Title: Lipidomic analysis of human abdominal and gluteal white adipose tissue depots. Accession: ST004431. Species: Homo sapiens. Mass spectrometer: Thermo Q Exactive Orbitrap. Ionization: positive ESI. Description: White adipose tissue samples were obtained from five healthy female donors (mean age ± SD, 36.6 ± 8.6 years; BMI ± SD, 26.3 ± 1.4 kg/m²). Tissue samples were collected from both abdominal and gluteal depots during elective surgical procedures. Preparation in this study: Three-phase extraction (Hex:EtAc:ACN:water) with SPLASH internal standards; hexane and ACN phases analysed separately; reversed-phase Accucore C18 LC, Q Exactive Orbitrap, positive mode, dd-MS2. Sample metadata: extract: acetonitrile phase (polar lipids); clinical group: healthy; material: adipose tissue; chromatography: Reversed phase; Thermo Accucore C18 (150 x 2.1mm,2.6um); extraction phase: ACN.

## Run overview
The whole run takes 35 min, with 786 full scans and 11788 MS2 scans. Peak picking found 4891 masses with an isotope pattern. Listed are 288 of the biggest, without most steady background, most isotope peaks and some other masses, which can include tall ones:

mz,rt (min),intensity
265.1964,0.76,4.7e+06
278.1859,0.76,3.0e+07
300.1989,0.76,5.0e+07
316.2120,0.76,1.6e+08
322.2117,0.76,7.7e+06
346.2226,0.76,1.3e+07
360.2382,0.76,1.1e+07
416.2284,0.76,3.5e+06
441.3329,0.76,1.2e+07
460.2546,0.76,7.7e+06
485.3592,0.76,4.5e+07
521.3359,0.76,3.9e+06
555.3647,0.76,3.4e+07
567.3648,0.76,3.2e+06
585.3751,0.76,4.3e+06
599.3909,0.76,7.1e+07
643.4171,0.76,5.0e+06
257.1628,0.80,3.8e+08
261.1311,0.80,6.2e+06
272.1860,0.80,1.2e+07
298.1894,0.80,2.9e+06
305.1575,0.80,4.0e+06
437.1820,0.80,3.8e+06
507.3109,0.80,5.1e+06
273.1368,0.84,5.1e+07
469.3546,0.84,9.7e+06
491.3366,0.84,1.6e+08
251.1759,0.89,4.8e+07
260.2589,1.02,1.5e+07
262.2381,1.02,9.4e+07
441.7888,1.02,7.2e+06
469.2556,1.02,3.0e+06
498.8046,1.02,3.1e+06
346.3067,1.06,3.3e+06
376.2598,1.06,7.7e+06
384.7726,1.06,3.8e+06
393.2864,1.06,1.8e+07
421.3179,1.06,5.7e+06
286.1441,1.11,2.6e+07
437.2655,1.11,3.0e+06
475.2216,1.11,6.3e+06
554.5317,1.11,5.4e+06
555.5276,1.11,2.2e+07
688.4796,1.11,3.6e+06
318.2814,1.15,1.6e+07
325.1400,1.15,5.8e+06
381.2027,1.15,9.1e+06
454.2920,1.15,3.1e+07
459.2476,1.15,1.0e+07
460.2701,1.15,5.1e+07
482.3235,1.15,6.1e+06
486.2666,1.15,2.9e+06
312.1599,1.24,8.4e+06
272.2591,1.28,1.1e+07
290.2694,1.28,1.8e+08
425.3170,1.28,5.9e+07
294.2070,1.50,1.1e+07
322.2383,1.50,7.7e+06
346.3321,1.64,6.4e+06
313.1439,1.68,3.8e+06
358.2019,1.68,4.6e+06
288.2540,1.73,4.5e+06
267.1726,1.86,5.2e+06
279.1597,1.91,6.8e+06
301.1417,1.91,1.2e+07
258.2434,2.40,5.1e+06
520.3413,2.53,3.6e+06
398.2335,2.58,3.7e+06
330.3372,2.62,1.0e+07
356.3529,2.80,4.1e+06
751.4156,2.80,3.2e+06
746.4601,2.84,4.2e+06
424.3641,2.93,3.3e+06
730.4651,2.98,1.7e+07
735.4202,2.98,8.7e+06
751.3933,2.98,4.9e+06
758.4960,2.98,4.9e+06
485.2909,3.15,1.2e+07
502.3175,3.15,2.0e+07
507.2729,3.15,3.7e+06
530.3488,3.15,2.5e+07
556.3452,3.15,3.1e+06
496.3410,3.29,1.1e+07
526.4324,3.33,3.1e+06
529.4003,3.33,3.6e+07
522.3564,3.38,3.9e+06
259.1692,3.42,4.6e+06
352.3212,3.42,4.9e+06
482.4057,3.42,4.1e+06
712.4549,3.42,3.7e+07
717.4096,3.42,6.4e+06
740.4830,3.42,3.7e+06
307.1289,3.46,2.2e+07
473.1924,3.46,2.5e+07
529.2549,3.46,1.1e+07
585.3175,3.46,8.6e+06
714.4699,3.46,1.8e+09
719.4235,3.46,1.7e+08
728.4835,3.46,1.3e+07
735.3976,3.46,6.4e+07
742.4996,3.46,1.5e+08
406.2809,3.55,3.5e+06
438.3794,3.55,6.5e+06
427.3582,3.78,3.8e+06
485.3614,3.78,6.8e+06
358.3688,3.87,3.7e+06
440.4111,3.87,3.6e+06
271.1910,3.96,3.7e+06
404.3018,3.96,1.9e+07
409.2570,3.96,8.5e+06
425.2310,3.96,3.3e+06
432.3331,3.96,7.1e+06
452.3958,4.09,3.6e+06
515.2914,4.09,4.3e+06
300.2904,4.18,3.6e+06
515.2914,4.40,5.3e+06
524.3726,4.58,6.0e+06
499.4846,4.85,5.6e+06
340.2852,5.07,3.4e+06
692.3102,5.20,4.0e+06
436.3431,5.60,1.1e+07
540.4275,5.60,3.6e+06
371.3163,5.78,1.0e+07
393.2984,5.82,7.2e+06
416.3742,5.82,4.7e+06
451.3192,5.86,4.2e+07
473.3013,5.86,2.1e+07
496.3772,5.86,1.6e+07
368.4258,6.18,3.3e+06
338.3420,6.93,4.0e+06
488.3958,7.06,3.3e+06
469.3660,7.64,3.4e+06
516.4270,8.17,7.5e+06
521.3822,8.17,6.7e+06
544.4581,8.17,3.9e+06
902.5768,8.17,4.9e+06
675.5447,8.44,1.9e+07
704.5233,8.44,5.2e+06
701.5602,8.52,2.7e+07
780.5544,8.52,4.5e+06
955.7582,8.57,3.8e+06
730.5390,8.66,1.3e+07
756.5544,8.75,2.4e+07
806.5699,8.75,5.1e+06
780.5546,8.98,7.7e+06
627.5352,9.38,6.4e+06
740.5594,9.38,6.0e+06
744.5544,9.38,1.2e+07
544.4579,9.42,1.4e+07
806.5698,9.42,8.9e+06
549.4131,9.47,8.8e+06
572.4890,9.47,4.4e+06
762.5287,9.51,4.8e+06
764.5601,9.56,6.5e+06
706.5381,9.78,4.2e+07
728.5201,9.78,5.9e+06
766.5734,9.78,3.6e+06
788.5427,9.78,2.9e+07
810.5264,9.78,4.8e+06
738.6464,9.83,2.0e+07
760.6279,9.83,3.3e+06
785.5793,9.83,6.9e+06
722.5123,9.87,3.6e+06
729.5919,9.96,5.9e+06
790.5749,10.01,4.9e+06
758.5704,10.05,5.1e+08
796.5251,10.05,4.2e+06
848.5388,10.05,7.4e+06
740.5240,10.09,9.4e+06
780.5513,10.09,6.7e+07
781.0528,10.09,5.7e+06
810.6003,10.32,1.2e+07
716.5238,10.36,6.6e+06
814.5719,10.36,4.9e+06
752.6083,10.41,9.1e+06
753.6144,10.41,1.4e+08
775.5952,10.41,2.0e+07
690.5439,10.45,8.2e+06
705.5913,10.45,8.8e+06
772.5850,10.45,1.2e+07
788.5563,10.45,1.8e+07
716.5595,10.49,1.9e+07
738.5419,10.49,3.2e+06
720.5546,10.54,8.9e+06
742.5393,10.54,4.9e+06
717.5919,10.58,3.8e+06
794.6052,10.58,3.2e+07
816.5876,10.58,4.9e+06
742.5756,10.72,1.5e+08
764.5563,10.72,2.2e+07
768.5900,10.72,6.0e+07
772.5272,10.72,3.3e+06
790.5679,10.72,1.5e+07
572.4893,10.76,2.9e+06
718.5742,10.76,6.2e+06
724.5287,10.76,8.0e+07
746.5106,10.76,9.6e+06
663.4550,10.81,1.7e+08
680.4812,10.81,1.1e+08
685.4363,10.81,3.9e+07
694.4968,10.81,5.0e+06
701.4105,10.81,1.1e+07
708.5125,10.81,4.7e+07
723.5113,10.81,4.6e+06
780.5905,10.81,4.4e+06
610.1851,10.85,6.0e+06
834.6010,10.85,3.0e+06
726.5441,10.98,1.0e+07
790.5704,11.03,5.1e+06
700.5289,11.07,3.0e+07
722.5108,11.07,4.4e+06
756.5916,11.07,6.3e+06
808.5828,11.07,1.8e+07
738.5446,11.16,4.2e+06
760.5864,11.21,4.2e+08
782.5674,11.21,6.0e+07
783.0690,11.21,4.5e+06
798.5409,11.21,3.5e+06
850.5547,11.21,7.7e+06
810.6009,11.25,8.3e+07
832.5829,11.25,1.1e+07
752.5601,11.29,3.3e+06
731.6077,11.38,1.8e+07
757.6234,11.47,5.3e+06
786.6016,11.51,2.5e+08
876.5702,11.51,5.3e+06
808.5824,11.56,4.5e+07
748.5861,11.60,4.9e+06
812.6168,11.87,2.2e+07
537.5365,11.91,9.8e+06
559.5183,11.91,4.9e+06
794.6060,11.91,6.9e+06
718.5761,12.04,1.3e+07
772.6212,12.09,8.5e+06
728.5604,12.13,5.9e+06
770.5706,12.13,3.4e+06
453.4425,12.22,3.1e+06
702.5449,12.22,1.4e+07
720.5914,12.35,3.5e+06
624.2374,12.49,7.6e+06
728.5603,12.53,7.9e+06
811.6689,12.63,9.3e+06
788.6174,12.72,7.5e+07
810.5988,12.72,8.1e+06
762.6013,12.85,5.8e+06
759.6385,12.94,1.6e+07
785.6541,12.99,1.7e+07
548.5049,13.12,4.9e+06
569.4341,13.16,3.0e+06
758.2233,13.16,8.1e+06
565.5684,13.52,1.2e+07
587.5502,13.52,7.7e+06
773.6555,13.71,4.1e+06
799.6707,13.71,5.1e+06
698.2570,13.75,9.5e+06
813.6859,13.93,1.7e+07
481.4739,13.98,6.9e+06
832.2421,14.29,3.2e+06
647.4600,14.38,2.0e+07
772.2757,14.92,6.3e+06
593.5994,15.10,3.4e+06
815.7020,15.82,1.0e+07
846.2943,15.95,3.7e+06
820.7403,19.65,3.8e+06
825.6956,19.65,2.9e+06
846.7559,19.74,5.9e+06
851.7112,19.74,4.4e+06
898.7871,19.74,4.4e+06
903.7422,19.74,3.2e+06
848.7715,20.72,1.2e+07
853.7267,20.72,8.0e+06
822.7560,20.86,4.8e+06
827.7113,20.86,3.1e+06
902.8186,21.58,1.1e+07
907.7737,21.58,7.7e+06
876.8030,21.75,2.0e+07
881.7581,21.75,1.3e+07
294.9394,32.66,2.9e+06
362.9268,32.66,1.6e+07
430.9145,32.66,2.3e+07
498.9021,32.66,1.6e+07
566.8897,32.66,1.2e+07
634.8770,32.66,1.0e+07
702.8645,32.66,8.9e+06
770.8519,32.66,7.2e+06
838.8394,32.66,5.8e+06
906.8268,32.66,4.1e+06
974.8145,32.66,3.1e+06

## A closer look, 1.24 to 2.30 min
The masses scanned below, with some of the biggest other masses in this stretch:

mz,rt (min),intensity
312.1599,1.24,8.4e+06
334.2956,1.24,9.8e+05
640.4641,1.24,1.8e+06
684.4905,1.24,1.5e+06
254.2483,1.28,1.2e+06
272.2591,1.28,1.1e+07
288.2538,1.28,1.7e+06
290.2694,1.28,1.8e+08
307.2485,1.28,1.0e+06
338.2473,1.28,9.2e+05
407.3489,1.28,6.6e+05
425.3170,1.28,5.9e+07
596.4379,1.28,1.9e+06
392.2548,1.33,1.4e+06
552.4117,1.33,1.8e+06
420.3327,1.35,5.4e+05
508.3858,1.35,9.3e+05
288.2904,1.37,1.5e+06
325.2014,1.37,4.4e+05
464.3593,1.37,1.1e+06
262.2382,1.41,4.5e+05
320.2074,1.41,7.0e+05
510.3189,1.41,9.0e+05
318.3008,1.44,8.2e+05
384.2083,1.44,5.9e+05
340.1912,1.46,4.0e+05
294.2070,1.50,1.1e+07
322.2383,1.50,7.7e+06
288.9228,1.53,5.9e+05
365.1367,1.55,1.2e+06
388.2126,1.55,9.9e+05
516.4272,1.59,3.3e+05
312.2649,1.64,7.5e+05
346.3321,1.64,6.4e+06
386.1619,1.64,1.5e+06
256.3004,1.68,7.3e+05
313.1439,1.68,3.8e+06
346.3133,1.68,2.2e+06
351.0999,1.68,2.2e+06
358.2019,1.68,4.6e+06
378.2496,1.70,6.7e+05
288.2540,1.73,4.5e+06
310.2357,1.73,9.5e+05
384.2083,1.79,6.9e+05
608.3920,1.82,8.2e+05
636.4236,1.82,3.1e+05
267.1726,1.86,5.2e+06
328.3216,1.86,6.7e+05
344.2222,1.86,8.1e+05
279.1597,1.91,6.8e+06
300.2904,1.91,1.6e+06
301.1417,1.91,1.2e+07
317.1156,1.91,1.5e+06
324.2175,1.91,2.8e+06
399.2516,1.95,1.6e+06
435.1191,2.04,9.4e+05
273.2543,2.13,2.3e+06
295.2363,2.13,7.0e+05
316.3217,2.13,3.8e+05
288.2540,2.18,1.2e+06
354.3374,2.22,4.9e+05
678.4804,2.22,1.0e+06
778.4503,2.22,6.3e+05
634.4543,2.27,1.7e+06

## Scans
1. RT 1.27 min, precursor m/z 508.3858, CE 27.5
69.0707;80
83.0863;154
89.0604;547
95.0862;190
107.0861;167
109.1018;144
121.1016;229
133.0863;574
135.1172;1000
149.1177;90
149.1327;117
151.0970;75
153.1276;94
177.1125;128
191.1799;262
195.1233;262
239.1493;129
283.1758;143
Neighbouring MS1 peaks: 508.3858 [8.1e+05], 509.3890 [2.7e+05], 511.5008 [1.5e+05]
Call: Likely formula C26H50O8 ([M+NH4]+, ion C26H54NO8+). Confidence 0.78.
Fragment ions:
- m/z 283.1758 C12H27O7+
- m/z 239.1493 C10H23O6+
- m/z 195.1233 C8H19O5+
- m/z 191.1799 C14H23+
- m/z 177.1125 C8H17O4+
- m/z 153.1276 C10H17O+
- m/z 151.0970 C6H15O4+
- m/z 149.1327 C11H17+
- m/z 149.1177 C7H17O3+
- m/z 135.1172 C10H15+
- m/z 133.0863 C6H13O3+
- m/z 121.1016 C9H13+
- m/z 109.1018 C8H13+
- m/z 107.0861 C8H11+
- m/z 95.0862 C7H11+
- m/z 89.0604 C4H9O2+
- m/z 83.0863 C6H11+
- m/z 69.0707 C5H9+

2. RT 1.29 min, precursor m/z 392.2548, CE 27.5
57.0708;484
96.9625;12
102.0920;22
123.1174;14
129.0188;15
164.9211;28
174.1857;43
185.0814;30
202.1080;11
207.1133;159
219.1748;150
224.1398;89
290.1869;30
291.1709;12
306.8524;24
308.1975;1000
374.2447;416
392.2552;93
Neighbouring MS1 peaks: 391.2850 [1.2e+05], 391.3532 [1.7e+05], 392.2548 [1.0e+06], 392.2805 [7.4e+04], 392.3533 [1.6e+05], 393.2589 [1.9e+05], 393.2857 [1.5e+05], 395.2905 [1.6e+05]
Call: Likely formula C21H33N3O4 ([M+H]+, ion C21H34N3O4+). Confidence 0.75.
Candidates for C21H33N3O4 [M+H]+, with the chance of each:
- CC(C)(C)C(=O)Nc1cc(NC(=O)C(C)(C)C)c(O)c(NC(=O)C(C)(C)C)c1 (in silico) 19%
- other 81%
Fragment ions:
- m/z 392.2552 C21H34N3O4+ precursor
- m/z 374.2447 C21H32N3O3+ loss of H2O
- m/z 308.1975 C16H26N3O3+ loss of C5H8O
- m/z 224.1398 C11H18N3O2+
- m/z 219.1748 C15H23O+
- m/z 207.1133 C11H15N2O2+
- m/z 174.1857 C10H24NO+
- m/z 57.0708 C4H9+

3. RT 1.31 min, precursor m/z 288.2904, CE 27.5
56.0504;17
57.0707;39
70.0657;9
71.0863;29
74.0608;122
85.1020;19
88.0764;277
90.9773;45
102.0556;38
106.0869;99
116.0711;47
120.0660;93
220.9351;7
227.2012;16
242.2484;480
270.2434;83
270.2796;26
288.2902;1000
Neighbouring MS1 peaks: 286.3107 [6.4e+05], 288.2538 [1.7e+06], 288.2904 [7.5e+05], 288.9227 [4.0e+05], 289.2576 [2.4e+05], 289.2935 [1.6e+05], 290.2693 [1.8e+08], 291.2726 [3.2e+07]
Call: The ion is C17H38NO2+. Confidence 1.00.
Fragment ions:
- m/z 288.2902 C17H38NO2+ precursor
- m/z 270.2796 C17H36NO+ loss of H2O
- m/z 242.2484 C15H32NO+ loss of C2H6O
- m/z 85.1020 C6H13+
- m/z 71.0863 C5H11+
- m/z 57.0707 C4H9+

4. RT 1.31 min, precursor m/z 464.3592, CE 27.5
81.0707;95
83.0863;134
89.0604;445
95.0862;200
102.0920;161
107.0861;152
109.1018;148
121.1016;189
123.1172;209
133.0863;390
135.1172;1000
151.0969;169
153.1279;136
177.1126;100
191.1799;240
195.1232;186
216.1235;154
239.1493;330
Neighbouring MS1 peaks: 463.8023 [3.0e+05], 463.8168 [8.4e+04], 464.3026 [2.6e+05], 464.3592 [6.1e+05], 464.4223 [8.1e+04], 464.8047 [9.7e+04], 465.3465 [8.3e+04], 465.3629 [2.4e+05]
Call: Best ion formula, uncertain: C24H50NO7+. This spectrum alone may not be enough to confirm it. Confidence 0.81.
Candidates for C24H46O7 [M+NH4]+, with the chance of each:
- Tetraethylene glycol di(2-ethylhexanoate), CCCCC(CC)C(=O)OCCOCCOCCOCCOC(=O)C(CC)CCCC 48%
- 2-[2-[2-(2-octanoyloxyethoxy)ethoxy]ethoxy]ethyl octanoate, CCCCCCCC(=O)OCCOCCOCCOCCOC(=O)CCCCCCC 3%
- other 49%
Fragment ions:
- m/z 239.1493 C10H23O6+
- m/z 216.1235 C10H18NO4+
- m/z 195.1232 C8H19O5+
- m/z 191.1799 C14H23+
- m/z 153.1279 C10H17O+
- m/z 151.0969 C6H15O4+
- m/z 135.1172 C10H15+
- m/z 123.1172 C9H15+
- m/z 121.1016 C9H13+
- m/z 109.1018 C8H13+
- m/z 107.0861 C8H11+
- m/z 95.0862 C7H11+
- m/z 83.0863 C6H11+
- m/z 81.0707 C6H9+

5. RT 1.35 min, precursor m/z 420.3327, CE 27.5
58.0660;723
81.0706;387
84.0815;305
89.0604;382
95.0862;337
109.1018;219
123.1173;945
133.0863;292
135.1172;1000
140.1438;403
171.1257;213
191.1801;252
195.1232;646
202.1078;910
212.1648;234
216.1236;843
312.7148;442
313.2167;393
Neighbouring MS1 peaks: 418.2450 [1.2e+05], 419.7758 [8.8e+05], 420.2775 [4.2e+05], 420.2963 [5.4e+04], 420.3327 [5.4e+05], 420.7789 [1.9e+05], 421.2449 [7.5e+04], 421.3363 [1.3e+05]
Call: Candidate ion formulas, none certain: C22H46NO6+ 0.81. If C22H46NO6+: fragments: 216.1236 C10H18NO4+, 212.1648 C12H22NO2+, 202.1078 C9H16NO4+, 195.1232 C8H19O5+, 191.1801 C14H23+, 135.1172 C10H15+, 123.1173 C9H15+, 109.1018 C8H13+, 95.0862 C7H11+, 81.0706 C6H9+. The spectrum may be mixed.

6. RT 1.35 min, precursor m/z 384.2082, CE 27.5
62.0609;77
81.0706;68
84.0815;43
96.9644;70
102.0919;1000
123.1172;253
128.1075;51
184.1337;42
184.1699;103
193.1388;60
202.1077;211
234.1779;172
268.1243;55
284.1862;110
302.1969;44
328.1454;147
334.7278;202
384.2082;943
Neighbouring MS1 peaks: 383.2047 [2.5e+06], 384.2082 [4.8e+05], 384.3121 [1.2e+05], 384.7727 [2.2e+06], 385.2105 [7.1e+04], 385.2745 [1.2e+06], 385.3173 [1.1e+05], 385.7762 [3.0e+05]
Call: The ion is C18H32NaO7+. The selected precursor is its M+1 isotope peak.

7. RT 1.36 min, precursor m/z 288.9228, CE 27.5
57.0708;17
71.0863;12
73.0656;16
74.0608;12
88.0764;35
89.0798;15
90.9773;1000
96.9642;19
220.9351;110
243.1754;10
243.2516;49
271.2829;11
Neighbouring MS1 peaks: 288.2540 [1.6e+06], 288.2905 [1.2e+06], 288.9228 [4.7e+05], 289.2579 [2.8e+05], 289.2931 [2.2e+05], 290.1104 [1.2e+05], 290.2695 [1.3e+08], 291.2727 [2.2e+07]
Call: Reads as inorganic or metal-containing ion. Confidence 0.80. The spectrum may be mixed.

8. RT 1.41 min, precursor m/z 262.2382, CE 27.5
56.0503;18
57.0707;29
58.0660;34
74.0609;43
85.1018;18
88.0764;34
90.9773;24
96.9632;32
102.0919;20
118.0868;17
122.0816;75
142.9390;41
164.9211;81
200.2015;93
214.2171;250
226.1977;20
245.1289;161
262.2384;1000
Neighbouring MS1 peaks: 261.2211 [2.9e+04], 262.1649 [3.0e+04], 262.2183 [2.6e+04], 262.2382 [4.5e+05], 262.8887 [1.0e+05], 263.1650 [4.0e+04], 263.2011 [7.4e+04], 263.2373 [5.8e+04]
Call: The ion is C14H32NO3+. Confidence 0.96. Class: Organonitrogen compounds.
Candidates for C14H32NO3 [M]+, with the chance of each:
- CCCCCCCCCC[N+](O)(CCO)CCO (in silico) 18%
- other 82%
Fragment ions:
- m/z 262.2384 C14H32NO3+ precursor
- m/z 214.2171 C13H28NO+ loss of CH4O2
- m/z 200.2015 C12H26NO+ loss of C2H6O2
- m/z 122.0816 C4H12NO3+
- m/z 118.0868 C5H12NO2+
- m/z 102.0919 C5H12NO+
- m/z 88.0764 C4H10NO+
- m/z 85.1018 C6H13+
- m/z 74.0609 C3H8NO+
- m/z 58.0660 C3H8N+
- m/z 57.0707 C4H9+
- m/z 56.0503 C3H6N+

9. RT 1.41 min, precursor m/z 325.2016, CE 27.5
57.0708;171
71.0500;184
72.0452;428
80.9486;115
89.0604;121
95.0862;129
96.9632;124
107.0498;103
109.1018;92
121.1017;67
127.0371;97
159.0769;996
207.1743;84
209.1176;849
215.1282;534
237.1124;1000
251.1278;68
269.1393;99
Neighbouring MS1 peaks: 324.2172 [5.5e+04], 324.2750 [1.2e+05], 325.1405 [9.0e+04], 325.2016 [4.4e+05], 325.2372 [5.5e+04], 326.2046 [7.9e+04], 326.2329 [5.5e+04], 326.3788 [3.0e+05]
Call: Likely formula C18H28O5 ([M+H]+, ion C18H29O5+). A better scan would help confirm this. Confidence 0.78.
Fragment ions:
- m/z 269.1393 C14H21O5+ loss of C4H8
- m/z 251.1278 C14H19O4+ loss of C4H10O
- m/z 237.1124 C13H17O4+ loss of C5H12O
- m/z 215.1282 C11H19O4+
- m/z 209.1176 C12H17O3+
- m/z 207.1743 C14H23O+
- m/z 121.1017 C9H13+
- m/z 109.1018 C8H13+
- m/z 107.0498 C7H7O+
- m/z 95.0862 C7H11+
- m/z 71.0500 C4H7O+
- m/z 57.0708 C4H9+

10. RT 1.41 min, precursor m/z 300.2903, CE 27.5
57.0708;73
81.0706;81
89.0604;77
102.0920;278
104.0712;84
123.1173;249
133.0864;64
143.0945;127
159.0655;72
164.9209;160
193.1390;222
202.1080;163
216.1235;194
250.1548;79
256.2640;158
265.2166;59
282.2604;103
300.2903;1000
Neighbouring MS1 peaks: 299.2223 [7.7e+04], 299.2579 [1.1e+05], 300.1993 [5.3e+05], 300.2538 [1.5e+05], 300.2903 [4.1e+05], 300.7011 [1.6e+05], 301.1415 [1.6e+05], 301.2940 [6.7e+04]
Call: The ion is C18H38NO2+. The spectrum may be mixed.

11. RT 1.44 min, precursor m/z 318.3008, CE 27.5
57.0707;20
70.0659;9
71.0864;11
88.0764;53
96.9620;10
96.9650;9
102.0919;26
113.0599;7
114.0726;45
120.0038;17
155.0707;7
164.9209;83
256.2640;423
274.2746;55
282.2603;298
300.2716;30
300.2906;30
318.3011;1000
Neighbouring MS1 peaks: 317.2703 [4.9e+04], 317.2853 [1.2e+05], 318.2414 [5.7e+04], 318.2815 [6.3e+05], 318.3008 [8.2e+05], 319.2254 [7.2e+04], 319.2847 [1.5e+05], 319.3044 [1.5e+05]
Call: The ion is C18H40NO3+. Confidence 0.99.
Fragment ions:
- m/z 318.3011 C18H40NO3+ precursor
- m/z 300.2906 C18H38NO2+ loss of H2O
- m/z 274.2746 C16H36NO2+ loss of C2H4O
- m/z 256.2640 C16H34NO+ loss of C2H6O2
- m/z 102.0919 C5H12NO+
- m/z 88.0764 C4H10NO+
- m/z 57.0707 C4H9+

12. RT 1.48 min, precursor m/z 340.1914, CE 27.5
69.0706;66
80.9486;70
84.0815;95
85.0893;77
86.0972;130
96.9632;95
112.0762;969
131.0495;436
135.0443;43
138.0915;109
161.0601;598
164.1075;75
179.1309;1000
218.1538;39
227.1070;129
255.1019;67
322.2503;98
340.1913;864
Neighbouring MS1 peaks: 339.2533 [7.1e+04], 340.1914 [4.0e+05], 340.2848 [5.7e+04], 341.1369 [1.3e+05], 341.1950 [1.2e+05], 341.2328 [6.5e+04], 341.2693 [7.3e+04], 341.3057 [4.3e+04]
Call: The ion is C21H26NO3+. Confidence 0.99. Class: Benzodioxoles.
Fragment ions:
- m/z 340.1913 C21H26NO3+ precursor
- m/z 255.1019 C16H15O3+ loss of C5H11N
- m/z 227.1070 C15H15O2+
- m/z 179.1309 C11H17NO+•
- m/z 164.1075 C10H14NO+
- m/z 161.0601 C10H9O2+
- m/z 138.0915 C8H12NO+
- m/z 135.0443 C8H7O2+
- m/z 131.0495 C9H7O+
- m/z 112.0762 C6H10NO+
- m/z 86.0972 C5H12N+
- m/z 84.0815 C5H10N+
- m/z 69.0706 C5H9+

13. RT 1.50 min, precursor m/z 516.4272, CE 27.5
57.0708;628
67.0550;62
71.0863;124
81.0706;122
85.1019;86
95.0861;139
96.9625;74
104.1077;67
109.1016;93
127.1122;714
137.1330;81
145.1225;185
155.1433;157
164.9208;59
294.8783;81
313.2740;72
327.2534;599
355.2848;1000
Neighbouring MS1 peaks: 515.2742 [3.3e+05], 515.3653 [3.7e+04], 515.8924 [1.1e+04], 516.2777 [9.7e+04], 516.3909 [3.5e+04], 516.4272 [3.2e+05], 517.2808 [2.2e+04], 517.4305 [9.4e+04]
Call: Likely formula C29H54O6 ([M+NH4]+, ion C29H58NO6+). Confidence 0.98. Class: Glycerolipids.
Fragment ions:
- m/z 355.2848 C21H39O4+
- m/z 327.2534 C19H35O4+
- m/z 313.2740 C19H37O3+
- m/z 155.1433 C10H19O+
- m/z 145.1225 C8H17O2+
- m/z 137.1330 C10H17+
- m/z 127.1122 C8H15O+
- m/z 109.1016 C8H13+
- m/z 95.0861 C7H11+
- m/z 85.1019 C6H13+
- m/z 81.0706 C6H9+
- m/z 71.0863 C5H11+
- m/z 67.0550 C5H7+
- m/z 57.0708 C4H9+

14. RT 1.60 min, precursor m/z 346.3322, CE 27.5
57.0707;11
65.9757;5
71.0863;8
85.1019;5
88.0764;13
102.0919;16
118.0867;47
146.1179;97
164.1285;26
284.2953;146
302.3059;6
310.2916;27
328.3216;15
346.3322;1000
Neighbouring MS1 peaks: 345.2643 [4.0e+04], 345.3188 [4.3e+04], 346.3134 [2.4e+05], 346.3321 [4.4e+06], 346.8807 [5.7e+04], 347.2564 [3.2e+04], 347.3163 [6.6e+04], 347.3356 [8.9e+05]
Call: Likely formula C20H43NO3 ([M+H]+, ion C20H44NO3+). Confidence 0.85. Class: Organonitrogen compounds.
Candidates for C20H43NO3 [M+H]+, with the chance of each:
- CCCCCCCCCCCCCOCCCN(CCO)CCO (in silico) 12%
- CC(C)CCCCCCCCCCOCCCN(CCO)CCO 9%
- other 79%
Fragment ions:
- m/z 346.3322 C20H44NO3+ precursor
- m/z 328.3216 C20H42NO2+ loss of H2O
- m/z 284.2953 C18H38NO+ loss of C2H6O2
- m/z 164.1285 C7H18NO3+
- m/z 146.1179 C7H16NO2+
- m/z 118.0867 C5H12NO2+
- m/z 102.0919 C5H12NO+
- m/z 88.0764 C4H10NO+
- m/z 71.0863 C5H11+
- m/z 57.0707 C4H9+

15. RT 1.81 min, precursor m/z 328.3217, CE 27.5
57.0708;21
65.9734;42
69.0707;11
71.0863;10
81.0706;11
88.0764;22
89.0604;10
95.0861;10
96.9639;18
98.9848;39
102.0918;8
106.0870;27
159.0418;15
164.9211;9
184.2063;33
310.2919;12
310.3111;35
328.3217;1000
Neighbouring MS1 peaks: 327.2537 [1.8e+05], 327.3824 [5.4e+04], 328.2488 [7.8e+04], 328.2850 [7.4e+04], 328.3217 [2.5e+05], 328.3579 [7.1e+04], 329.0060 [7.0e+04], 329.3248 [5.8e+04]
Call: The ion is C20H42NO2+. Confidence 1.00. The spectrum may be mixed.
Fragment ions:
- m/z 328.3217 C20H42NO2+ precursor
- m/z 310.3111 C20H40NO+ loss of H2O
- m/z 184.2063 C12H26N+
- m/z 95.0861 C7H11+
- m/z 81.0706 C6H9+
- m/z 71.0863 C5H11+
- m/z 69.0707 C5H9+
- m/z 57.0708 C4H9+

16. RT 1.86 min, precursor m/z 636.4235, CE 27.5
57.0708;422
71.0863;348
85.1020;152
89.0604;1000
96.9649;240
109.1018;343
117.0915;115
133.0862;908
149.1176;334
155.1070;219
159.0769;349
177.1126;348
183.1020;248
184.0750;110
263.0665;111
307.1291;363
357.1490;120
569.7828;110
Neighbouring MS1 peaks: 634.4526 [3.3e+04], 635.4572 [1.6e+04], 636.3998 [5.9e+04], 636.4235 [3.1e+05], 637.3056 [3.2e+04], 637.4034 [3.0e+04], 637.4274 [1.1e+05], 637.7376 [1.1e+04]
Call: Best ion formula, uncertain: C32H63NO9P+. This spectrum alone may not be enough to confirm it. Confidence 0.57.
Fragment ions:
- m/z 184.0750 C5H15NO4P+
- m/z 183.1020 C10H15O3+
- m/z 155.1070 C9H15O2+
- m/z 149.1176 C7H17O3+
- m/z 117.0915 C6H13O2+
- m/z 109.1018 C8H13+
- m/z 85.1020 C6H13+
- m/z 71.0863 C5H11+
- m/z 57.0708 C4H9+

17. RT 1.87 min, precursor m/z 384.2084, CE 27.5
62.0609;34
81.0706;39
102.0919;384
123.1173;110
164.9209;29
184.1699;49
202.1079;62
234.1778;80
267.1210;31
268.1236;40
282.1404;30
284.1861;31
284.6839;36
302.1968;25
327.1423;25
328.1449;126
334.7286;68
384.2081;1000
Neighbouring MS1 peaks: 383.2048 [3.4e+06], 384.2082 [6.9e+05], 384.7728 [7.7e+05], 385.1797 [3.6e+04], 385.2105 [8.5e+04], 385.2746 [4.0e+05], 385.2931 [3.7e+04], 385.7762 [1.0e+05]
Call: The ion is C18H32NaO7+. The selected precursor is its M+1 isotope peak.

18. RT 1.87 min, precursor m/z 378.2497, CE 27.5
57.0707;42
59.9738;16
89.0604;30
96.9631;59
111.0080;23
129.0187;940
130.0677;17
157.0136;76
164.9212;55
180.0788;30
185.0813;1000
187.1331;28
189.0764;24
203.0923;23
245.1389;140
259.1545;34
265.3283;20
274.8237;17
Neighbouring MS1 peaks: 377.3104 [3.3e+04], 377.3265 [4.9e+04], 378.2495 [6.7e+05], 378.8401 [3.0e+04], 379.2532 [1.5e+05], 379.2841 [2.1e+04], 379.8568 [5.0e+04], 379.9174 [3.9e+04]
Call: [M+NH4]+ of C18H32O7, probably Tributyl citrate, CCCCOC(=O)CC(O)(CC(=O)OCCCC)C(=O)OCCCC. Confidence 0.73. Class: Carboxylic acids and derivatives.
Candidates for C18H32O7 [M+NH4]+, with the chance of each:
- Tributyl citrate, CCCCOC(=O)CC(O)(CC(=O)OCCCC)C(=O)OCCCC 73%
- tris(2-methylpropyl) 2-hydroxypropane-1,2,3-tricarboxylate, CC(C)COC(=O)CC(O)(CC(=O)OCC(C)C)C(=O)OCC(C)C 5%
- dibutyl 2-(1-butylperoxyethenyl)-2-hydroxybutanedioate, C=C(OOCCCC)C(O)(CC(=O)OCCCC)C(=O)OCCCC 3%
- other 19%
Fragment ions:
- m/z 245.1389 C12H21O5+
- m/z 185.0813 C9H13O4+
- m/z 157.0136 C6H5O5+
- m/z 129.0187 C5H5O4+
- m/z 57.0707 C4H9+

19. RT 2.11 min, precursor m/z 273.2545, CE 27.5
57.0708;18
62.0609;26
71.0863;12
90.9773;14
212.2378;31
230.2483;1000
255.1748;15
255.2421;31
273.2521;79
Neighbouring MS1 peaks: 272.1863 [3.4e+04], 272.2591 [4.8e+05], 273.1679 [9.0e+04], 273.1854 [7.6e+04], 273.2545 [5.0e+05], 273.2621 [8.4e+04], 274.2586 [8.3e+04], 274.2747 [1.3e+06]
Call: The ion is C15H33N2O2+. Confidence 0.97. Class: Carboxylic acids and derivatives.
Fragment ions:
- m/z 273.2521 C15H33N2O2+ precursor
- m/z 230.2483 C14H32NO+ loss of HNCO

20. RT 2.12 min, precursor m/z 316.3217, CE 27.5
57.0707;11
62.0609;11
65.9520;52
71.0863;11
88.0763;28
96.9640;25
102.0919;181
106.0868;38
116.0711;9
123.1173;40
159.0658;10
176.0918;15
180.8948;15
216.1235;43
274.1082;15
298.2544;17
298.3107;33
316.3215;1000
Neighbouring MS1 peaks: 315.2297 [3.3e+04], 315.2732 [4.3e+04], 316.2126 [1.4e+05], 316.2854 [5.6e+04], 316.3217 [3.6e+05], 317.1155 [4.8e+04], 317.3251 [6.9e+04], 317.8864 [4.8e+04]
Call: The ion is C19H42NO2+. Confidence 0.99.
Fragment ions:
- m/z 316.3215 C19H42NO2+ precursor
- m/z 298.3107 C19H40NO+ loss of H2O
- m/z 123.1173 C9H15+
- m/z 71.0863 C5H11+
- m/z 57.0707 C4H9+

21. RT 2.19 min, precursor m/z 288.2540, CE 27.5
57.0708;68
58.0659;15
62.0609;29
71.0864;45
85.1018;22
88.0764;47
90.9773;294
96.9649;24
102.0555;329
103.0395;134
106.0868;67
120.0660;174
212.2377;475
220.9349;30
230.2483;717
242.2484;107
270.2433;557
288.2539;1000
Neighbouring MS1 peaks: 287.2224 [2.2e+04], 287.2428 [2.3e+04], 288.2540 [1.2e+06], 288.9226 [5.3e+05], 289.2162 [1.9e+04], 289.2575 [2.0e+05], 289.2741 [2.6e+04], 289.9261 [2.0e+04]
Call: Likely formula C16H33NO3 ([M+H]+, ion C16H34NO3+). Confidence 0.97.
Fragment ions:
- m/z 288.2539 C16H34NO3+ precursor
- m/z 270.2433 C16H32NO2+ loss of H2O
- m/z 242.2484 C15H32NO+ loss of CH2O2
- m/z 230.2483 C14H32NO+ loss of C2H2O2
- m/z 212.2377 C14H30N+ loss of C2H4O3
- m/z 120.0660 C4H10NO3+
- m/z 106.0868 C4H12NO2+
- m/z 103.0395 C4H7O3+
- m/z 102.0555 C4H8NO2+
- m/z 88.0764 C4H10NO+
- m/z 71.0864 C5H11+
- m/z 62.0609 C2H8NO+
- m/z 57.0708 C4H9+

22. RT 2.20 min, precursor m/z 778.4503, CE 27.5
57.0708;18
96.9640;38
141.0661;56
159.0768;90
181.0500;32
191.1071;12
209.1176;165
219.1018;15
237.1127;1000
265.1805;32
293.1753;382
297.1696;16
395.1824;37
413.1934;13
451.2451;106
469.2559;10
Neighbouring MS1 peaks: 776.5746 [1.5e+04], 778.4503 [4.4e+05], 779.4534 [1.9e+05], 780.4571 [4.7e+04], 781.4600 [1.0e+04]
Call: Low-mass fragments fit 159.0768 C6H11N2O3+, 141.0661 C6H9N2O2+.

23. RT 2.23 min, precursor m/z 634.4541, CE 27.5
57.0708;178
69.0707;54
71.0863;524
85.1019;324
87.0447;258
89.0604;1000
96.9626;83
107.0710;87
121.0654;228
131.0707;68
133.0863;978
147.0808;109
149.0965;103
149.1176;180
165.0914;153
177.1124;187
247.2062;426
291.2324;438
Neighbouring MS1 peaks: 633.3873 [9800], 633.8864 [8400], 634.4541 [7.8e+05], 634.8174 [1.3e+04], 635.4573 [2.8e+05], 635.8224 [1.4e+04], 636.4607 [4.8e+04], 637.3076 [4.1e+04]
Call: [M+NH4]+, C33H60O10, CCCCCCCCCc1ccc(OCCOCCOCCOCCOCCOCCOCCOCCOCCO)cc1, Nonoxynol-9 [level 2]. Compound class: Phenol ethers.
Fragment ions:
- m/z 291.2324 C19H31O2+
- m/z 247.2062 C17H27O+
- m/z 177.1124 C8H17O4+
- m/z 165.0914 C10H13O2+
- m/z 149.0965 C10H13O+
- m/z 147.0808 C10H11O+
- m/z 133.0863 C6H13O3+
- m/z 131.0707 C6H11O3+
- m/z 121.0654 C8H9O+
- m/z 107.0710 C4H11O3+
- m/z 89.0604 C4H9O2+
- m/z 87.0447 C4H7O2+
- m/z 85.1019 C6H13+
- m/z 71.0863 C5H11+
- m/z 57.0708 C4H9+

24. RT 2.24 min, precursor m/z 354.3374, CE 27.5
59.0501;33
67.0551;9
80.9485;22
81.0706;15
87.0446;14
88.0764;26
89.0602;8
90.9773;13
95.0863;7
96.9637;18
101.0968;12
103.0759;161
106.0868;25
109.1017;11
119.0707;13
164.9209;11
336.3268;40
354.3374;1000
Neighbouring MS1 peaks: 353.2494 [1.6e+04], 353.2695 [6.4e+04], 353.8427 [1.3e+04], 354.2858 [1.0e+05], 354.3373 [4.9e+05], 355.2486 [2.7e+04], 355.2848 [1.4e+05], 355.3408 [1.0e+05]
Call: The ion is C22H44NO2+. Confidence 0.95.
Fragment ions:
- m/z 354.3374 C22H44NO2+ precursor
- m/z 336.3268 C22H42NO+ loss of H2O
- m/z 109.1017 C8H13+
- m/z 106.0868 C4H12NO2+
- m/z 103.0759 C5H11O2+
- m/z 101.0968 C6H13O+
- m/z 95.0863 C7H11+
- m/z 88.0764 C4H10NO+
- m/z 87.0446 C4H7O2+
- m/z 81.0706 C6H9+
- m/z 67.0551 C5H7+
- m/z 59.0501 C3H7O+

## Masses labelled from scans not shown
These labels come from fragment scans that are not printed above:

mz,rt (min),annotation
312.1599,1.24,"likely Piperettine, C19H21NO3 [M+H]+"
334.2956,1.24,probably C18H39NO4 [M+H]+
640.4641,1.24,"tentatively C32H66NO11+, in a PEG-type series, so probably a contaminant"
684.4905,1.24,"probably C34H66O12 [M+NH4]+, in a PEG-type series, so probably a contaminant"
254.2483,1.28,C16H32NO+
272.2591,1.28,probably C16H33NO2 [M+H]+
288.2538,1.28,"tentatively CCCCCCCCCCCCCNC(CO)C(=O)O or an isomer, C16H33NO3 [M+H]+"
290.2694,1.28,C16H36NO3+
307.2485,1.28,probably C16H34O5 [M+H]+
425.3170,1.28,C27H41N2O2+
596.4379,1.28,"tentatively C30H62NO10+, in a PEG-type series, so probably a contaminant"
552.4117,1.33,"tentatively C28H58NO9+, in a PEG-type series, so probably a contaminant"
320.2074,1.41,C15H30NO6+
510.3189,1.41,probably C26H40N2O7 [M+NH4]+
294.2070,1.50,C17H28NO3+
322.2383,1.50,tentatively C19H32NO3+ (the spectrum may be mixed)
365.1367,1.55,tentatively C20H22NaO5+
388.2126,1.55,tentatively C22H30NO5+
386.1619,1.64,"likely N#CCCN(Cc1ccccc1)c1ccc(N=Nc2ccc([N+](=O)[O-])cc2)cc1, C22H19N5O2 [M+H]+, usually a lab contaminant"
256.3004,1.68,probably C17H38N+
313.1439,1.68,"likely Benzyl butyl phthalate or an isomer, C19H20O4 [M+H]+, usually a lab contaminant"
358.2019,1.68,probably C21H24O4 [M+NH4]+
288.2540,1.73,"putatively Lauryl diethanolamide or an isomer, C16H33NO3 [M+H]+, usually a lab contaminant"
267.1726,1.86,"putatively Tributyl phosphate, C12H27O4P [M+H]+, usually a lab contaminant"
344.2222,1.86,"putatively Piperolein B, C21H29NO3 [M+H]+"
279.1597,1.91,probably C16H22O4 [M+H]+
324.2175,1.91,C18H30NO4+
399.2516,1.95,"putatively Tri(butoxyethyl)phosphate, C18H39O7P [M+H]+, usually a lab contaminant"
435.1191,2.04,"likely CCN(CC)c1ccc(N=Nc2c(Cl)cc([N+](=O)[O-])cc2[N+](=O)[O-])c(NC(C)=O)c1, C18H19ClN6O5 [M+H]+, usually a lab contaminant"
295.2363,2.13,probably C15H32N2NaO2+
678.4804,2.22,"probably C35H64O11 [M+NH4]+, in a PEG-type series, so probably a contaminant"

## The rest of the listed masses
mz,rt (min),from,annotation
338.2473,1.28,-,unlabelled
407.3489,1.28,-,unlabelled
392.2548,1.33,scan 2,probably C21H33N3O4 [M+H]+
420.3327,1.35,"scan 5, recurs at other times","unlabelled (perhaps background, or a peak's tail)"
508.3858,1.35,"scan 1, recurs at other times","probably C26H50O8 [M+NH4]+ (perhaps background, or a peak's tail)"
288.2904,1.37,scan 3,C17H38NO2+
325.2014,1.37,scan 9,probably C18H28O5 [M+H]+
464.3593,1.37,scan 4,tentatively C24H50NO7+
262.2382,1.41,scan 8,C14H32NO3+
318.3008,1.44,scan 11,C18H40NO3+
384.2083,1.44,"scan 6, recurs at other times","perhaps an isotope peak of C18H32NaO7+ (perhaps background, or a peak's tail)"
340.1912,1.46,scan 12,C21H26NO3+
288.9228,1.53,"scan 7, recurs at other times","probably an inorganic or metal-containing ion (perhaps background, or a peak's tail)"
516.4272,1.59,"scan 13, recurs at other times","probably C29H54O6 [M+NH4]+ (perhaps background, or a peak's tail)"
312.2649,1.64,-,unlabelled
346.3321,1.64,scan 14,probably C20H43NO3 [M+H]+
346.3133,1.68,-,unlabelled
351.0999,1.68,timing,"probably [M+K]+ of the molecule that gives 313.1439 (likely Benzyl butyl phthalate or an isomer), usually a lab contaminant"
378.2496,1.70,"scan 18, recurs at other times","likely Tributyl citrate, C18H32O7 [M+NH4]+, usually a lab contaminant (perhaps background, or a peak's tail)"
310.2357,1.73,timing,"probably [M+Na]+ of the molecule that gives 288.2540 (putatively Lauryl diethanolamide or an isomer), usually a lab contaminant"
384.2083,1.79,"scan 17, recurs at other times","perhaps an isotope peak of C18H32NaO7+ (perhaps background, or a peak's tail)"
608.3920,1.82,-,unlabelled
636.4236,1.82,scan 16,tentatively C32H63NO9P+
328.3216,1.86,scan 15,C20H42NO2+ (the spectrum may be mixed)
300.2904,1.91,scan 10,probably C18H38NO2+ (the spectrum may be mixed)
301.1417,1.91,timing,probably [M+Na]+ of the molecule that gives 279.1597 (C16H22O4)
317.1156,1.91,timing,probably [M+K]+ of the molecule that gives 279.1597 (C16H22O4)
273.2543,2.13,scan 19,C15H33N2O2+
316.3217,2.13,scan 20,C19H42NO2+
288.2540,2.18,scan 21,probably C16H33NO3 [M+H]+
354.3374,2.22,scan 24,C22H44NO2+
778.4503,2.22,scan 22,unlabelled
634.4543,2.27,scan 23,"putatively Nonoxynol-9, C33H60O10 [M+NH4]+, usually a lab contaminant"

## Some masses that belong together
- At 1.68 min, 2 masses probably come from one molecule, likely Benzyl butyl phthalate or an isomer (C19H20O4), usually a lab contaminant: 313.1439 [M+H]+ and 351.0999 [M+K]+.
- At 1.73 min, 2 masses probably come from one molecule, putatively Lauryl diethanolamide or an isomer (C16H33NO3), usually a lab contaminant: 288.2540 [M+H]+ and 310.2357 [M+Na]+.
- At 1.91 min, 3 masses probably come from one molecule, C16H22O4: 279.1597 [M+H]+, 301.1417 [M+Na]+ and 317.1156 [M+K]+.